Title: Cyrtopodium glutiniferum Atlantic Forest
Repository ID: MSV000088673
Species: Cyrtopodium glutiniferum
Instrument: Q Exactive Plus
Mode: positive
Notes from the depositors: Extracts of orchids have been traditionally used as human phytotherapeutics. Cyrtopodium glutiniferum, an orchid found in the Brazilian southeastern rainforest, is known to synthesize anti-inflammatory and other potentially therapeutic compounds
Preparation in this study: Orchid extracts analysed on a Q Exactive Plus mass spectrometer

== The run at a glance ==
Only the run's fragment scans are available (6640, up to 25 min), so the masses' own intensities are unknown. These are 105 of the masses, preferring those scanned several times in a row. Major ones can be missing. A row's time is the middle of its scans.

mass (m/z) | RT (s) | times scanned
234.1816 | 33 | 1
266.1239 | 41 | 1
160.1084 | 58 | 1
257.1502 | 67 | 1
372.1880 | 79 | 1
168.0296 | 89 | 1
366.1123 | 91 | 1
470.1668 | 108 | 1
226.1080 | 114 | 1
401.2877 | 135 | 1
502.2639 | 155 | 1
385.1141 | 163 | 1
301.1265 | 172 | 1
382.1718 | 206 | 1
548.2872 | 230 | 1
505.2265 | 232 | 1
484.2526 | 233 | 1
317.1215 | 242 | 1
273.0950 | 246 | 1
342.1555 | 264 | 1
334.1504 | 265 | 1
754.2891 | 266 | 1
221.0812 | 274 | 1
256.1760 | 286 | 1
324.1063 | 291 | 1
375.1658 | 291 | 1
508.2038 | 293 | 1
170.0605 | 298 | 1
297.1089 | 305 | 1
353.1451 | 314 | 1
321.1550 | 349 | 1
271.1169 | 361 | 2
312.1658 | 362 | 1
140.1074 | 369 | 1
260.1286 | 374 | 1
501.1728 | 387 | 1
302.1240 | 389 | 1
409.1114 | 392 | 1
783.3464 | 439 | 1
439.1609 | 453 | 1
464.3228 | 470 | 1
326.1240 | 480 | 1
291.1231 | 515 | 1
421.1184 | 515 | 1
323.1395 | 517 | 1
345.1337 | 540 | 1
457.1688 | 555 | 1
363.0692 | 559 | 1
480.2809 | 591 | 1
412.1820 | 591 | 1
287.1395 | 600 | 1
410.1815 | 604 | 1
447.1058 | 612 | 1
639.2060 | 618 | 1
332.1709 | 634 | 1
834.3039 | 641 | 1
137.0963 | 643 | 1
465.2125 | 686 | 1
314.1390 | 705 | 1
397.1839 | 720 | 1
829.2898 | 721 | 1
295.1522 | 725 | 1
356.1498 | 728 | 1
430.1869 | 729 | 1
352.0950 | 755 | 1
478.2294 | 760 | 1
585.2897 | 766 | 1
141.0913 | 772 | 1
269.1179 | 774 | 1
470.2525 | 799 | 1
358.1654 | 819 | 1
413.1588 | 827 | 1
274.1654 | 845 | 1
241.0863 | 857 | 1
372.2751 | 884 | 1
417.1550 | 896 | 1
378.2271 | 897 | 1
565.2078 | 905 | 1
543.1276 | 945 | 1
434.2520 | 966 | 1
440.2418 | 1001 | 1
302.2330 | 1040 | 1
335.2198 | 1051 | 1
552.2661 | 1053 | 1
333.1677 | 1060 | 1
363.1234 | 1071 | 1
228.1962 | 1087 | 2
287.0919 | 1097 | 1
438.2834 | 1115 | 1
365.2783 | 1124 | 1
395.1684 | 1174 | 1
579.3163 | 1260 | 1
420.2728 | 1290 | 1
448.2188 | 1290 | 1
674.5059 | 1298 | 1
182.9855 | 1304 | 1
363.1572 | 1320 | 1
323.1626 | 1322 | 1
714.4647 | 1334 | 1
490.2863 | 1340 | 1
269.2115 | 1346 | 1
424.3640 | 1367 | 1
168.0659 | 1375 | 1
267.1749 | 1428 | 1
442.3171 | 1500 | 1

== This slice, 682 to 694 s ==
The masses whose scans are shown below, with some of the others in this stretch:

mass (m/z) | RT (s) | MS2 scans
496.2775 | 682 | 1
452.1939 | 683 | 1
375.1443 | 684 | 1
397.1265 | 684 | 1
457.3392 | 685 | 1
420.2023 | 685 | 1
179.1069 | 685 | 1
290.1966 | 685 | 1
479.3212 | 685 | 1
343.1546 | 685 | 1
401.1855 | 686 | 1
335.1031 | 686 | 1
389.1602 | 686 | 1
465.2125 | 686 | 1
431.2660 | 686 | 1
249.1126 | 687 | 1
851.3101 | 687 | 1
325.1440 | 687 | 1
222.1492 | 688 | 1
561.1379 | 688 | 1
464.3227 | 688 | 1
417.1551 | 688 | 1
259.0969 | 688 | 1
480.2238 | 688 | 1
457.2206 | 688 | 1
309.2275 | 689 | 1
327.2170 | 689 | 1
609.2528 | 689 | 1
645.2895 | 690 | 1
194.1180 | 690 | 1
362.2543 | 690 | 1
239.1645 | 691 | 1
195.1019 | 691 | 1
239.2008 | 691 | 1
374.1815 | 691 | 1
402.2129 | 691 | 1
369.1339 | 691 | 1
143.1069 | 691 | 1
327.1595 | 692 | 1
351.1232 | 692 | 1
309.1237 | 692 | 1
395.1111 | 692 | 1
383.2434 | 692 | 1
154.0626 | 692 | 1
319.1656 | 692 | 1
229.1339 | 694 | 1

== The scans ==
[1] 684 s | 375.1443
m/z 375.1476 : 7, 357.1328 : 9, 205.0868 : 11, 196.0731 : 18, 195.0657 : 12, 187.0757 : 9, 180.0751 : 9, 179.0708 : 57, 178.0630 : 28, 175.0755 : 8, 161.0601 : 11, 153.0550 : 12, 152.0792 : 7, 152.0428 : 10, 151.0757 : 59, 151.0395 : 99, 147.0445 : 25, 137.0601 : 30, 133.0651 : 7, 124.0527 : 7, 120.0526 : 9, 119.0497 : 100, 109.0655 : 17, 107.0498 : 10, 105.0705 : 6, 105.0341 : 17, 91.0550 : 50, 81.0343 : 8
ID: Composition C20H23O7+; not identified further.
Peak formulas, by exact mass:
- 375.1476 precursor
- 205.0868 C12H13O3+ loss of C8H10O4
- 196.0731 C10H12O4+•
- 195.0657 C10H11O4+ loss of C10H12O3
- 187.0757 C12H11O2+ loss of C8H12O5
- 179.0708 C10H11O3+ loss of C10H12O4
- 178.0630 C10H10O3+•
- 175.0755 C11H11O2+
- 161.0601 C10H9O2+
- 153.0550 C8H9O3+
- 151.0757 C9H11O2+
- 151.0395 C8H7O3+
- 147.0445 C9H7O2+
- 137.0601 C8H9O2+
- 133.0651 C9H9O+
- 119.0497 C8H7O+
- 109.0655 C7H9O+
- 107.0498 C7H7O+
- 105.0705 C8H9+
- 105.0341 C7H5O+
- 91.0550 C7H7+
- 81.0343 C5H5O+

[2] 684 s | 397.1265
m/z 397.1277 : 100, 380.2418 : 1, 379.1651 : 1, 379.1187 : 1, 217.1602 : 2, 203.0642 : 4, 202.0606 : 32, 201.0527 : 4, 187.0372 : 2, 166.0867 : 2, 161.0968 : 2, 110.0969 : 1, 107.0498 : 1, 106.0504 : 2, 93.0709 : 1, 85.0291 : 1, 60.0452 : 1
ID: Ion C20H22NaO7+, likely [M+Na]+ of C20H22O7; structure open.
Candidates for C20H22O7 [M+Na]+, with the chance of each:
- COc1cc(C(=O)C(CO)Oc2ccc(C=CCO)cc2OC)ccc1O (in silico) (18%)
- COc1cc(C2Oc3cc(C=CCO)cc(OC)c3OC2CO)ccc1O (4%)
- not listed (78%)
Peak formulas, by exact mass:
- 397.1277 precursor
- 202.0606 C10H11NaO3+•
- 201.0527 C10H10NaO3+ loss of C10H12O4
- 187.0372 C9H8NaO3+
- 161.0968 C11H13O+

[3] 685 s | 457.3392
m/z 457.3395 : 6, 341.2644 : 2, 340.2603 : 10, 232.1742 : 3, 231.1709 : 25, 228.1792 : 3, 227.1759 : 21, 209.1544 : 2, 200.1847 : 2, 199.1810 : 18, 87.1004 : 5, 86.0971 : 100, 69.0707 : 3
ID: Ion C23H45N4O5+, likely [M+H]+ of C23H44N4O5; structure open.
Peak formulas, by exact mass:
- 457.3395 precursor
- 340.2603 C18H34N3O3+ loss of C5H11NO2
- 231.1709 C11H23N2O3+
- 227.1759 C12H23N2O2+
- 199.1810 C11H23N2O+
- 86.0971 C5H12N+

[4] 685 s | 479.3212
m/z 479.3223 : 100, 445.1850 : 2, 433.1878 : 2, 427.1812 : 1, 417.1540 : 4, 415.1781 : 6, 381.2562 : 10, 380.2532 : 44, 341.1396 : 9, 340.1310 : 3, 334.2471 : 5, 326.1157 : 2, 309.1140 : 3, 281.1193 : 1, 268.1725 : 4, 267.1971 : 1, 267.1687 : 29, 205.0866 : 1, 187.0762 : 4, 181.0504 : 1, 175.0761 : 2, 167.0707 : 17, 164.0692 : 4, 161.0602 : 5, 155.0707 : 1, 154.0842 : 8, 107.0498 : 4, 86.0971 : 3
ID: Appears at about the same time as scan 3, and together they fit one molecule, C23H44N4O5, as [M+H]+ there and [M+Na]+ here. The ion is then C23H44N4NaO5+.
Peak formulas, by exact mass:
- 479.3223 precursor
- 380.2532 C18H35N3NaO4+ loss of C5H9NO
- 267.1687 C12H24N2NaO3+
- 187.0762 C12H11O2+
- 175.0761 C11H11O2+
- 167.0707 C9H11O3+
- 164.0692 C7H11NNaO2+
- 161.0602 C10H9O2+
- 154.0842 C6H13NNaO2+
- 107.0498 C7H7O+
- 86.0971 C5H12N+

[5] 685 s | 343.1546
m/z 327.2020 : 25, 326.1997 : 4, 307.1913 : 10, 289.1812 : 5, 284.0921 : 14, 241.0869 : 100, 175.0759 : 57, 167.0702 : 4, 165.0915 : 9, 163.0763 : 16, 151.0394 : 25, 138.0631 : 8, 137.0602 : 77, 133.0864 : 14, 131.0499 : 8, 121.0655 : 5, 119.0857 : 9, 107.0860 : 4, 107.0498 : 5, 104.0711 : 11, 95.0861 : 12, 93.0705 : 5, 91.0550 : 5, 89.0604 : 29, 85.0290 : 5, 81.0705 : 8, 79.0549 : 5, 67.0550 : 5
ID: Ion C20H23O5+, likely [M+H]+ of C20H22O5; structure open.
Peak formulas, by exact mass:
- 241.0869 C15H13O3+ loss of C5H10O2
- 175.0759 C11H11O2+ loss of C9H12O3
- 167.0702 C9H11O3+ loss of C11H12O2
- 165.0915 C10H13O2+ loss of C10H10O3
- 163.0763 C10H11O2+ loss of C10H12O3
- 151.0394 C8H7O3+ loss of C12H16O2
- 137.0602 C8H9O2+
- 131.0499 C9H7O+
- 121.0655 C8H9O+
- 119.0857 C9H11+
- 107.0860 C8H11+
- 107.0498 C7H7O+
- 95.0861 C7H11+
- 93.0705 C7H9+
- 91.0550 C7H7+
- 85.0290 C4H5O2+
- 81.0705 C6H9+
- 79.0549 C6H7+
- 67.0550 C5H7+

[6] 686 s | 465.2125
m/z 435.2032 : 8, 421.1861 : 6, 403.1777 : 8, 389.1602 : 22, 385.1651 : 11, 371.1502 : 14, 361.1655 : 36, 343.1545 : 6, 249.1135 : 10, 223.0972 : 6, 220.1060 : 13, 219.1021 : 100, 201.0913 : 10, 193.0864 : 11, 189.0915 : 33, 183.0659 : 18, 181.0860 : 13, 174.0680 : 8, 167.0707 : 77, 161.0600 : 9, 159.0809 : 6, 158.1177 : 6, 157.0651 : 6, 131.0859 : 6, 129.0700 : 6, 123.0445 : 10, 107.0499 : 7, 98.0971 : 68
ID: Ion C24H33O9+, likely [M+H]+ of C24H32O9; structure open.
Peak formulas, by exact mass:
- 435.2032 C23H31O8+ loss of CH2O
- 403.1777 C22H27O7+ loss of C2H6O2
- 371.1502 C21H23O6+
- 361.1655 C20H25O6+ loss of C4H8O3
- 249.1135 C14H17O4+
- 223.0972 C12H15O4+
- 219.1021 C13H15O3+
- 201.0913 C13H13O2+
- 193.0864 C11H13O3+
- 189.0915 C12H13O2+
- 183.0659 C9H11O4+
- 181.0860 C10H13O3+
- 167.0707 C9H11O3+
- 161.0600 C10H9O2+
- 159.0809 C11H11O+
- 157.0651 C11H9O+
- 131.0859 C10H11+
- 129.0700 C10H9+
- 123.0445 C7H7O2+
- 107.0499 C7H7O+

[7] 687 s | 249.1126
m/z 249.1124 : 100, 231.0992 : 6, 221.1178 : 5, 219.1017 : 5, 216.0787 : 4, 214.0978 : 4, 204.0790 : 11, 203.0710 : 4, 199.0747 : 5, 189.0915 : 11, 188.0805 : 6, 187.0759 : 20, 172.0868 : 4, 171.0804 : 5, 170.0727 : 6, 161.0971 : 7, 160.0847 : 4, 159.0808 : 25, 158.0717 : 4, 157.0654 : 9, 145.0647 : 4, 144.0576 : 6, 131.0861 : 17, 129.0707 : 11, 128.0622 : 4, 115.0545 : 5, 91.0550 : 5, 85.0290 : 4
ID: Composition C14H17O4+; not identified further.
Peak formulas, by exact mass:
- 249.1124 precursor
- 221.1178 C13H17O3+ loss of CO
- 219.1017 C13H15O3+ loss of CH2O
- 216.0787 C13H12O3+•
- 204.0790 C12H12O3+•
- 203.0710 C12H11O3+ loss of C2H6O
- 189.0915 C12H13O2+ loss of C2H4O2
- 187.0759 C12H11O2+ loss of C2H6O2
- 171.0804 C12H11O+ loss of C2H6O3
- 170.0727 C12H10O+•
- 161.0971 C11H13O+ loss of C3H4O3
- 159.0808 C11H11O+ loss of C3H6O3
- 157.0654 C11H9O+ loss of C3H8O3
- 145.0647 C10H9O+ loss of C4H8O3
- 144.0576 C10H8O+•
- 131.0861 C10H11+ loss of C4H6O4
- 129.0707 C10H9+ loss of C4H8O4
- 128.0622 C10H8+•
- 115.0545 C9H7+ loss of C5H10O4
- 91.0550 C7H7+ loss of C7H10O4
- 85.0290 C4H5O2+ loss of C10H12O2

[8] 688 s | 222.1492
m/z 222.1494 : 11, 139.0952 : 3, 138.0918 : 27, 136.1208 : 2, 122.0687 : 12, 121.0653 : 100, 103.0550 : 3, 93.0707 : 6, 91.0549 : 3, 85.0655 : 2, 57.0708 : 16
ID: Neutral formula C13H19NO2 ([M+H]+); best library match C5:0 Tyramine, SMILES C(CCC)C(=O)NCCc1ccc(O)cc1. Stereochemistry is not determined.
Peak formulas, by exact mass:
- 222.1494 precursor
- 138.0918 C8H12NO+ loss of C5H8O
- 121.0653 C8H9O+ loss of C5H11NO
- 103.0550 C8H7+ loss of C5H13NO2
- 93.0707 C7H9+ loss of C6H11NO2
- 91.0549 C7H7+ benzyl/tropylium
- 85.0655 C5H9O+ loss of C8H11NO
- 57.0708 C4H9+ loss of C9H11NO2

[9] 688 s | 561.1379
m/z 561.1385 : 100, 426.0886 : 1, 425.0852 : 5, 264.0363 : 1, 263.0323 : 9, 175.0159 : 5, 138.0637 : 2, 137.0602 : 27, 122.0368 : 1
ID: Tentative formulas, best first: C28H26NaO11+ 0.78. Top candidate: [M+Na]+ of C28H26O11. Under C28H26NaO11+: peaks explained: 425.0852 C20H18NaO9+, 263.0323 C14H8NaO4+, 137.0602 C8H9O2+. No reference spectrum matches.

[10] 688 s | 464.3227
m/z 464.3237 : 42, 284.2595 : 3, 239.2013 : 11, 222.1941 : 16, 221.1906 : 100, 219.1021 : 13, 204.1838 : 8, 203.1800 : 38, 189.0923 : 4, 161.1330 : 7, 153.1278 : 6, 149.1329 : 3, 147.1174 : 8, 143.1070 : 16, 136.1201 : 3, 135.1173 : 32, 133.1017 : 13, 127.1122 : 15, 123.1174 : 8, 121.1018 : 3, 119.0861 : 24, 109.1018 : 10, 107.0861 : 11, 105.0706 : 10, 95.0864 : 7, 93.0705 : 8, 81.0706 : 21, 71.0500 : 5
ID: Ion C23H46NO8+, likely [M+NH4]+ of C23H42O8; structure open.
Peak formulas, by exact mass:
- 464.3237 precursor
- 239.2013 C15H27O2+
- 221.1906 C15H25O+
- 219.1021 C13H15O3+
- 203.1800 C15H23+
- 189.0923 C12H13O2+
- 161.1330 C12H17+
- 153.1278 C10H17O+
- 147.1174 C11H15+
- 143.1070 C8H15O2+
- 135.1173 C10H15+
- 133.1017 C10H13+
- 127.1122 C8H15O+
- 123.1174 C9H15+
- 119.0861 C9H11+
- 109.1018 C8H13+
- 107.0861 C8H11+
- 105.0706 C8H9+
- 95.0864 C7H11+
- 93.0705 C7H9+
- 81.0706 C6H9+
- 71.0500 C4H7O+

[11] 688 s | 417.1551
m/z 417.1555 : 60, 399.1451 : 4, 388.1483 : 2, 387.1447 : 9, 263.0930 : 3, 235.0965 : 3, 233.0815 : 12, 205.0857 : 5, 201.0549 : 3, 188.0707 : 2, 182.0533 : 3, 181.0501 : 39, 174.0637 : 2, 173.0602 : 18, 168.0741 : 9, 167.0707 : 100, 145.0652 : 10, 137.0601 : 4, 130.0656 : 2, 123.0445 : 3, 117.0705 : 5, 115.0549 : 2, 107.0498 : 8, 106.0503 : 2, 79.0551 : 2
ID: Composition C22H25O8+; not identified further.
Candidates for C22H26O9 [M+H-H2O]+, with the chance of each:
- Ciwujiatone, COc1cc(C(=O)C2COC(c3cc(OC)c(O)c(OC)c3)C2CO)cc(OC)c1O (34%)
- not listed (66%)
Peak formulas, by exact mass:
- 417.1555 precursor
- 399.1451 C22H23O7+ loss of H2O
- 387.1447 C21H23O7+ loss of CH2O
- 233.0815 C13H13O4+ loss of C9H12O4
- 181.0501 C9H9O4+
- 173.0602 C11H9O2+
- 167.0707 C9H11O3+
- 145.0652 C10H9O+
- 117.0705 C9H9+
- 107.0498 C7H7O+

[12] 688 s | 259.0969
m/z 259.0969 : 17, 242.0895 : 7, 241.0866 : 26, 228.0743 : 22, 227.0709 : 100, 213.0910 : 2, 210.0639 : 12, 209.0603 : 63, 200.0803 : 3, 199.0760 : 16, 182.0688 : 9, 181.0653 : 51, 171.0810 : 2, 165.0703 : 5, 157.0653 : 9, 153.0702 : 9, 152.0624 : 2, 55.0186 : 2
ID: Composition C15H15O4+; not identified further.
Peak formulas, by exact mass:
- 259.0969 precursor
- 241.0866 C15H13O3+ loss of H2O
- 227.0709 C14H11O3+ loss of CH4O
- 209.0603 C14H9O2+
- 199.0760 C13H11O2+ loss of C2H4O2
- 181.0653 C13H9O+ loss of C2H6O3
- 165.0703 C13H9+ loss of C2H6O4
- 157.0653 C11H9O+ loss of C4H6O3
- 153.0702 C12H9+ loss of C3H6O4

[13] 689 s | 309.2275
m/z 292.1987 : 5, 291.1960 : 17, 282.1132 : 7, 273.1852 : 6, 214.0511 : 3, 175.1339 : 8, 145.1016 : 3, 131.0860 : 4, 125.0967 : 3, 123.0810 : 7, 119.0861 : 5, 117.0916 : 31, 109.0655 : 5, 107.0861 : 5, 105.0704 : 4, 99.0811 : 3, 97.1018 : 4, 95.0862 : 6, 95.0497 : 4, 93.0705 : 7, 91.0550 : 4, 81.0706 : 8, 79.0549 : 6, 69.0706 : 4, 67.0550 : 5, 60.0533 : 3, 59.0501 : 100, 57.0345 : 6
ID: Ion C15H33O6+, likely [M+H]+ of C15H32O6; structure open. Likely class: Organooxygen compounds.
Peak formulas, by exact mass:
- 175.1339 C9H19O3+ loss of C6H14O3
- 123.0810 C8H11O+
- 119.0861 C9H11+
- 117.0916 C6H13O2+ loss of C9H20O4
- 109.0655 C7H9O+
- 107.0861 C8H11+
- 95.0862 C7H11+
- 93.0705 C7H9+
- 81.0706 C6H9+
- 79.0549 C6H7+
- 67.0550 C5H7+
- 59.0501 C3H7O+
- 57.0345 C3H5O+

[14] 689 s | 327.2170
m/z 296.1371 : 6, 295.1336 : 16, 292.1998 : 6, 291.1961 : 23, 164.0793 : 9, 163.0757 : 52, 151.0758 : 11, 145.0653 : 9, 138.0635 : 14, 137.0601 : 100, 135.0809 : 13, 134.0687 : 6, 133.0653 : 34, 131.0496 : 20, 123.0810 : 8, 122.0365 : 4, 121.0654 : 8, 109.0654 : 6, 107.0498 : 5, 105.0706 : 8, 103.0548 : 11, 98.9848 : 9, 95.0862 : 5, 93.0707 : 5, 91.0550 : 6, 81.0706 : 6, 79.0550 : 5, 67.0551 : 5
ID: Composition C18H31O5+; not identified further.
Peak formulas, by exact mass:
- 291.1961 C18H27O3+ loss of 2 H2O
- 163.0757 C10H11O2+
- 151.0758 C9H11O2+ loss of C9H20O3
- 145.0653 C10H9O+
- 137.0601 C8H9O2+ loss of C10H22O3
- 135.0809 C9H11O+ loss of C9H20O4
- 133.0653 C9H9O+
- 131.0496 C9H7O+
- 123.0810 C8H11O+
- 121.0654 C8H9O+
- 109.0654 C7H9O+
- 107.0498 C7H7O+
- 105.0706 C8H9+
- 103.0548 C8H7+
- 95.0862 C7H11+
- 93.0707 C7H9+
- 91.0550 C7H7+
- 81.0706 C6H9+
- 79.0550 C6H7+
- 67.0551 C5H7+

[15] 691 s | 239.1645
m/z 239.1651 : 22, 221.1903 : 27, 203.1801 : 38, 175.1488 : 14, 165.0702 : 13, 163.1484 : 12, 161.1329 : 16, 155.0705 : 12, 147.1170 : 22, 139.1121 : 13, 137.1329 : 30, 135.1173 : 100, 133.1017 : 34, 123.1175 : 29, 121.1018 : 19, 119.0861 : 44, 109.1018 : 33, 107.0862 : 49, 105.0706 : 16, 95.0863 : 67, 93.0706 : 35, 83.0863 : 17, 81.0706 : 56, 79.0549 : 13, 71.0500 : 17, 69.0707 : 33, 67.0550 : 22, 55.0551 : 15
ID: Ion C14H23O3+, likely [M+H]+ of C14H22O3; structure open.
Peak formulas, by exact mass:
- 239.1651 precursor
- 175.1488 C13H19+ loss of CH2O2 + H2O
- 163.1484 C12H19+ loss of C2H4O3
- 161.1329 C12H17+ loss of C2H6O3
- 155.0705 C8H11O3+ loss of C6H12
- 147.1170 C11H15+ loss of C3H8O3
- 139.1121 C9H15O+ loss of C5H8O2
- 137.1329 C10H17+ loss of C4H6O3
- 135.1173 C10H15+ loss of C4H8O3
- 133.1017 C10H13+ loss of C4H10O3
- 123.1175 C9H15+ loss of C5H8O3
- 121.1018 C9H13+ loss of C5H10O3
- 119.0861 C9H11+ loss of C5H12O3
- 109.1018 C8H13+ loss of C6H10O3
- 107.0862 C8H11+ loss of C6H12O3
- 105.0706 C8H9+ loss of C6H14O3
- 95.0863 C7H11+ loss of C7H12O3
- 93.0706 C7H9+ loss of C7H14O3
- 83.0863 C6H11+ loss of C8H12O3
- 81.0706 C6H9+ loss of C8H14O3
- 79.0549 C6H7+ loss of C8H16O3
- 71.0500 C4H7O+ loss of C10H16O2
- 69.0707 C5H9+ loss of C9H14O3
- 67.0550 C5H7+ loss of C9H16O3
- 55.0551 C4H7+ loss of C10H16O3

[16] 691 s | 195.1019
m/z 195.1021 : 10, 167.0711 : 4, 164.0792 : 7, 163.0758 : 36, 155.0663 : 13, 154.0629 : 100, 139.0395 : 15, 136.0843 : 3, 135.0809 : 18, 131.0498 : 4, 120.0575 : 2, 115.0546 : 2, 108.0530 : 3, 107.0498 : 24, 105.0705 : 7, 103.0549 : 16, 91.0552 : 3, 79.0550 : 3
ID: [M+H]+, C11H14O3, C=CCc1cc(OC)c(O)c(OC)c1, 4-Allyl-2,6-dimethoxyphenol [level 2]. Belongs to Benzenoids > Phenols.
Peak formulas, by exact mass:
- 195.1021 precursor
- 167.0711 C9H11O3+ loss of C2H4
- 163.0758 C10H11O2+ loss of CH4O
- 154.0629 C8H10O3+•
- 139.0395 C7H7O3+ loss of C4H8
- 135.0809 C9H11O+ loss of C2H4O2
- 131.0498 C9H7O+
- 115.0546 C9H7+
- 107.0498 C7H7O+ hydroxybenzyl
- 105.0705 C8H9+ loss of C3H6O3
- 103.0549 C8H7+ loss of C3H8O3
- 91.0552 C7H7+ benzyl/tropylium
- 79.0550 C6H7+ loss of C5H8O3

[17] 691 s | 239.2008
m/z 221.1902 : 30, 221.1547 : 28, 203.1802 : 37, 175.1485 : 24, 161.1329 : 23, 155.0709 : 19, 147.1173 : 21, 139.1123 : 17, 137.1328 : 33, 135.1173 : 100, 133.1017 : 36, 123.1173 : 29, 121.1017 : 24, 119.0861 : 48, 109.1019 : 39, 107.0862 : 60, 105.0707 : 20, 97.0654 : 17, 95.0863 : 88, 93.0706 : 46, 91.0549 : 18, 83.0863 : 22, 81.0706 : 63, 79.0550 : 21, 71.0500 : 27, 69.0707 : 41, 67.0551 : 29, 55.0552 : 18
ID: Composition C15H27O2+; not identified further.
Peak formulas, by exact mass:
- 221.1902 C15H25O+ loss of H2O
- 203.1802 C15H23+ loss of 2 H2O
- 175.1485 C13H19+
- 161.1329 C12H17+
- 139.1123 C9H15O+ loss of C6H12O
- 137.1328 C10H17+ loss of C5H10O2
- 135.1173 C10H15+ loss of C5H12O2
- 123.1173 C9H15+ loss of C6H12O2
- 121.1017 C9H13+ loss of C6H14O2
- 119.0861 C9H11+
- 109.1019 C8H13+ loss of C7H14O2
- 107.0862 C8H11+ loss of C7H16O2
- 105.0707 C8H9+
- 97.0654 C6H9O+ loss of C9H18O
- 95.0863 C7H11+ loss of C8H16O2
- 93.0706 C7H9+ loss of C8H18O2
- 91.0549 C7H7+
- 83.0863 C6H11+ loss of C9H16O2
- 81.0706 C6H9+ loss of C9H18O2
- 79.0550 C6H7+ loss of C9H20O2
- 71.0500 C4H7O+ loss of C11H20O
- 69.0707 C5H9+ loss of C10H18O2
- 67.0551 C5H7+ loss of C10H20O2
- 55.0552 C4H7+ loss of C11H20O2

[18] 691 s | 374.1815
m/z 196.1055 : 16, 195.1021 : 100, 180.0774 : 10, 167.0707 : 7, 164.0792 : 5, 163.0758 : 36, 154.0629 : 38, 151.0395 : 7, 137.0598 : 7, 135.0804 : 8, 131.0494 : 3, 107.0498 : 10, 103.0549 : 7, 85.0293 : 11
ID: Ion C17H28NO8+, likely [M+NH4]+ of C17H24O8; structure open. Likely class: Organooxygen compounds.
Peak formulas, by exact mass:
- 195.1021 C11H15O3+ loss of C6H13NO5
- 167.0707 C9H11O3+
- 163.0758 C10H11O2+
- 154.0629 C8H10O3+•
- 151.0395 C8H7O3+
- 137.0598 C8H9O2+
- 135.0804 C9H11O+
- 107.0498 C7H7O+
- 103.0549 C8H7+
- 85.0293 C4H5O2+

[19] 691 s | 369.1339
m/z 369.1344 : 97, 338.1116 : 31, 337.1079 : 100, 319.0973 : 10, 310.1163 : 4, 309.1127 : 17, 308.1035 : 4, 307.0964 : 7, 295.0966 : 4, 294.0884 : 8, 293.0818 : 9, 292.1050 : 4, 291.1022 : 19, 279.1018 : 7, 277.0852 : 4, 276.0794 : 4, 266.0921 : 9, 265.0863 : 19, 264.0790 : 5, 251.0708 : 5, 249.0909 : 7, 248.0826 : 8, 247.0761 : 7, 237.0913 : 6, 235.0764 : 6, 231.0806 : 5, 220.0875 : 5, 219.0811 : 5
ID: Composition C21H21O6+; not identified further.
Peak formulas, by exact mass:
- 369.1344 precursor
- 337.1079 C20H17O5+ loss of CH4O
- 319.0973 C20H15O4+
- 293.0818 C18H13O4+ loss of C3H8O2
- 291.1022 C19H15O3+ loss of C2H6O3
- 265.0863 C17H13O3+ loss of C4H8O3
- 251.0708 C16H11O3+ loss of C5H10O3
- 247.0761 C17H11O2+ loss of C4H10O4
- 237.0913 C16H13O2+ loss of C5H8O4
- 235.0764 C16H11O2+ loss of C5H10O4
- 219.0811 C16H11O+ loss of C5H10O5

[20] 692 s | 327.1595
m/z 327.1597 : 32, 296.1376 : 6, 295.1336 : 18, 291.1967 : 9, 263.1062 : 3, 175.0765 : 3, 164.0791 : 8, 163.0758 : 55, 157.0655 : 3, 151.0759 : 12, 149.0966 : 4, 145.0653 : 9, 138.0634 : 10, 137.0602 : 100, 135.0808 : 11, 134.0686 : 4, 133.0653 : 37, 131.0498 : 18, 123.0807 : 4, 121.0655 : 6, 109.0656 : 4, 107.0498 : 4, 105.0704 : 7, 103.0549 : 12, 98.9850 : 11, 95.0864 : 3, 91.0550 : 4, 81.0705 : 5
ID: Composition C20H23O4+; not identified further.
Peak formulas, by exact mass:
- 327.1597 precursor
- 295.1336 C19H19O3+ loss of CH4O
- 163.0758 C10H11O2+ loss of C10H12O2
- 151.0759 C9H11O2+ loss of C11H12O2
- 145.0653 C10H9O+ loss of C10H14O3
- 137.0602 C8H9O2+ loss of C12H14O2
- 135.0808 C9H11O+ loss of C11H12O3
- 133.0653 C9H9O+ loss of C11H14O3
- 131.0498 C9H7O+ loss of C11H16O3
- 123.0807 C8H11O+
- 121.0655 C8H9O+
- 105.0704 C8H9+
- 103.0549 C8H7+
- 81.0705 C6H9+

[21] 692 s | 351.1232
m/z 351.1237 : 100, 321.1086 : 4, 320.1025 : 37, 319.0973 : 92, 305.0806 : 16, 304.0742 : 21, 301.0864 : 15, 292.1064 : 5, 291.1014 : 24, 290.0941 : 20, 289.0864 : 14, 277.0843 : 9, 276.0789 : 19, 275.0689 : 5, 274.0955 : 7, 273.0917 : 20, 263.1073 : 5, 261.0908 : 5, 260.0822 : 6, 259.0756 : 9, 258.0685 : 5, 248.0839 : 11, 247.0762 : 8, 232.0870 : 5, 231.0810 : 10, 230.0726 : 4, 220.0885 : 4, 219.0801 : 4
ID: Composition C21H19O5+; not identified further.
Peak formulas, by exact mass:
- 351.1237 precursor
- 319.0973 C20H15O4+ loss of CH4O
- 304.0742 C19H12O4+•
- 276.0789 C18H12O3+•
- 273.0917 C19H13O2+ loss of C2H6O3
- 263.1073 C18H15O2+ loss of C3H4O3
- 248.0839 C17H12O2+•
- 247.0762 C17H11O2+ loss of C4H8O3
- 231.0810 C17H11O+ loss of C4H8O4

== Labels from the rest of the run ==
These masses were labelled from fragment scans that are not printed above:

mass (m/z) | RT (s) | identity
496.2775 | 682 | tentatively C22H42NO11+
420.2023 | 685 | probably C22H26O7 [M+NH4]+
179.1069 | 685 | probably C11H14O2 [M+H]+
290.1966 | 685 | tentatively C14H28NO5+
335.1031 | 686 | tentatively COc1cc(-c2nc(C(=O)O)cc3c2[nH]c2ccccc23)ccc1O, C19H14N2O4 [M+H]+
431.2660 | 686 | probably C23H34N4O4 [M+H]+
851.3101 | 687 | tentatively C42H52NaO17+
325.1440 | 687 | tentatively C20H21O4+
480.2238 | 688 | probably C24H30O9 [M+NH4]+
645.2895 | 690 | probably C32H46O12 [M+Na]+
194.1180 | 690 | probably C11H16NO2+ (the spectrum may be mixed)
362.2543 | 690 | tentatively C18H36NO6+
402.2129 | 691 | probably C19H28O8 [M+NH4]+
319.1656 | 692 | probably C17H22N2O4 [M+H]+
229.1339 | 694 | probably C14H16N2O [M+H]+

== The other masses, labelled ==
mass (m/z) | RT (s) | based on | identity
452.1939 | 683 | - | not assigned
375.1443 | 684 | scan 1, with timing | probably [M+H]+ of the molecule that gives 397.1265 (C20H22O7)
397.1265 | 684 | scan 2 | probably C20H22O7 [M+Na]+
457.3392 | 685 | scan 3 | probably C23H44N4O5 [M+H]+
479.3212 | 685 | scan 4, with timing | probably [M+Na]+ of the molecule that gives 457.3392 (C23H44N4O5)
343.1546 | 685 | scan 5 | probably C20H22O5 [M+H]+
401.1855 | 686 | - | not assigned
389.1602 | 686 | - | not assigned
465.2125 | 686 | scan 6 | probably C24H32O9 [M+H]+
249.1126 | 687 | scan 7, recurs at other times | C14H17O4+ (perhaps background, or a peak's tail)
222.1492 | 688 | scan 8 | putatively C5:0 Tyramine, C13H19NO2 [M+H]+
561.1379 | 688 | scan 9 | not assigned
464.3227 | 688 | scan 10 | probably C23H42O8 [M+NH4]+
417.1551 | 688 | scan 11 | C22H25O8+
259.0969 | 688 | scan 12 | C15H15O4+
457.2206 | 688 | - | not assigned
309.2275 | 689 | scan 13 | probably C15H32O6 [M+H]+
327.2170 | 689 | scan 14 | C18H31O5+
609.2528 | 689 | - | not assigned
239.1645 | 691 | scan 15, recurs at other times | probably C14H22O3 [M+H]+ (perhaps background, or a peak's tail)
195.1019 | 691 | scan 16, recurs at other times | putatively 4-Allyl-2,6-dimethoxyphenol, C11H14O3 [M+H]+ (perhaps background, or a peak's tail)
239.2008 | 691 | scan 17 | C15H27O2+
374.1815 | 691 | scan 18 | probably C17H24O8 [M+NH4]+
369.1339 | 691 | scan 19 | C21H21O6+
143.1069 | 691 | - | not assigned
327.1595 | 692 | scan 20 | C20H23O4+
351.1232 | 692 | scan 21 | C21H19O5+
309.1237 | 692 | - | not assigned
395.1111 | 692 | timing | probably [M+K]+ of the molecule that gives 374.1815 (C17H24O8)
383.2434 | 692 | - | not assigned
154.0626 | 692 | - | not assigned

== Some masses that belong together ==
- At 684 s, 2 masses probably come from one molecule, C20H22O7: 397.1265 [M+Na]+ and 375.1443 [M+H]+.
- At 685 s, 2 masses probably come from one molecule, C23H44N4O5: 457.3392 [M+H]+ and 479.3212 [M+Na]+.
- At 691 s, 2 masses probably come from one molecule, C17H24O8: 374.1815 [M+NH4]+ and 395.1111 [M+K]+.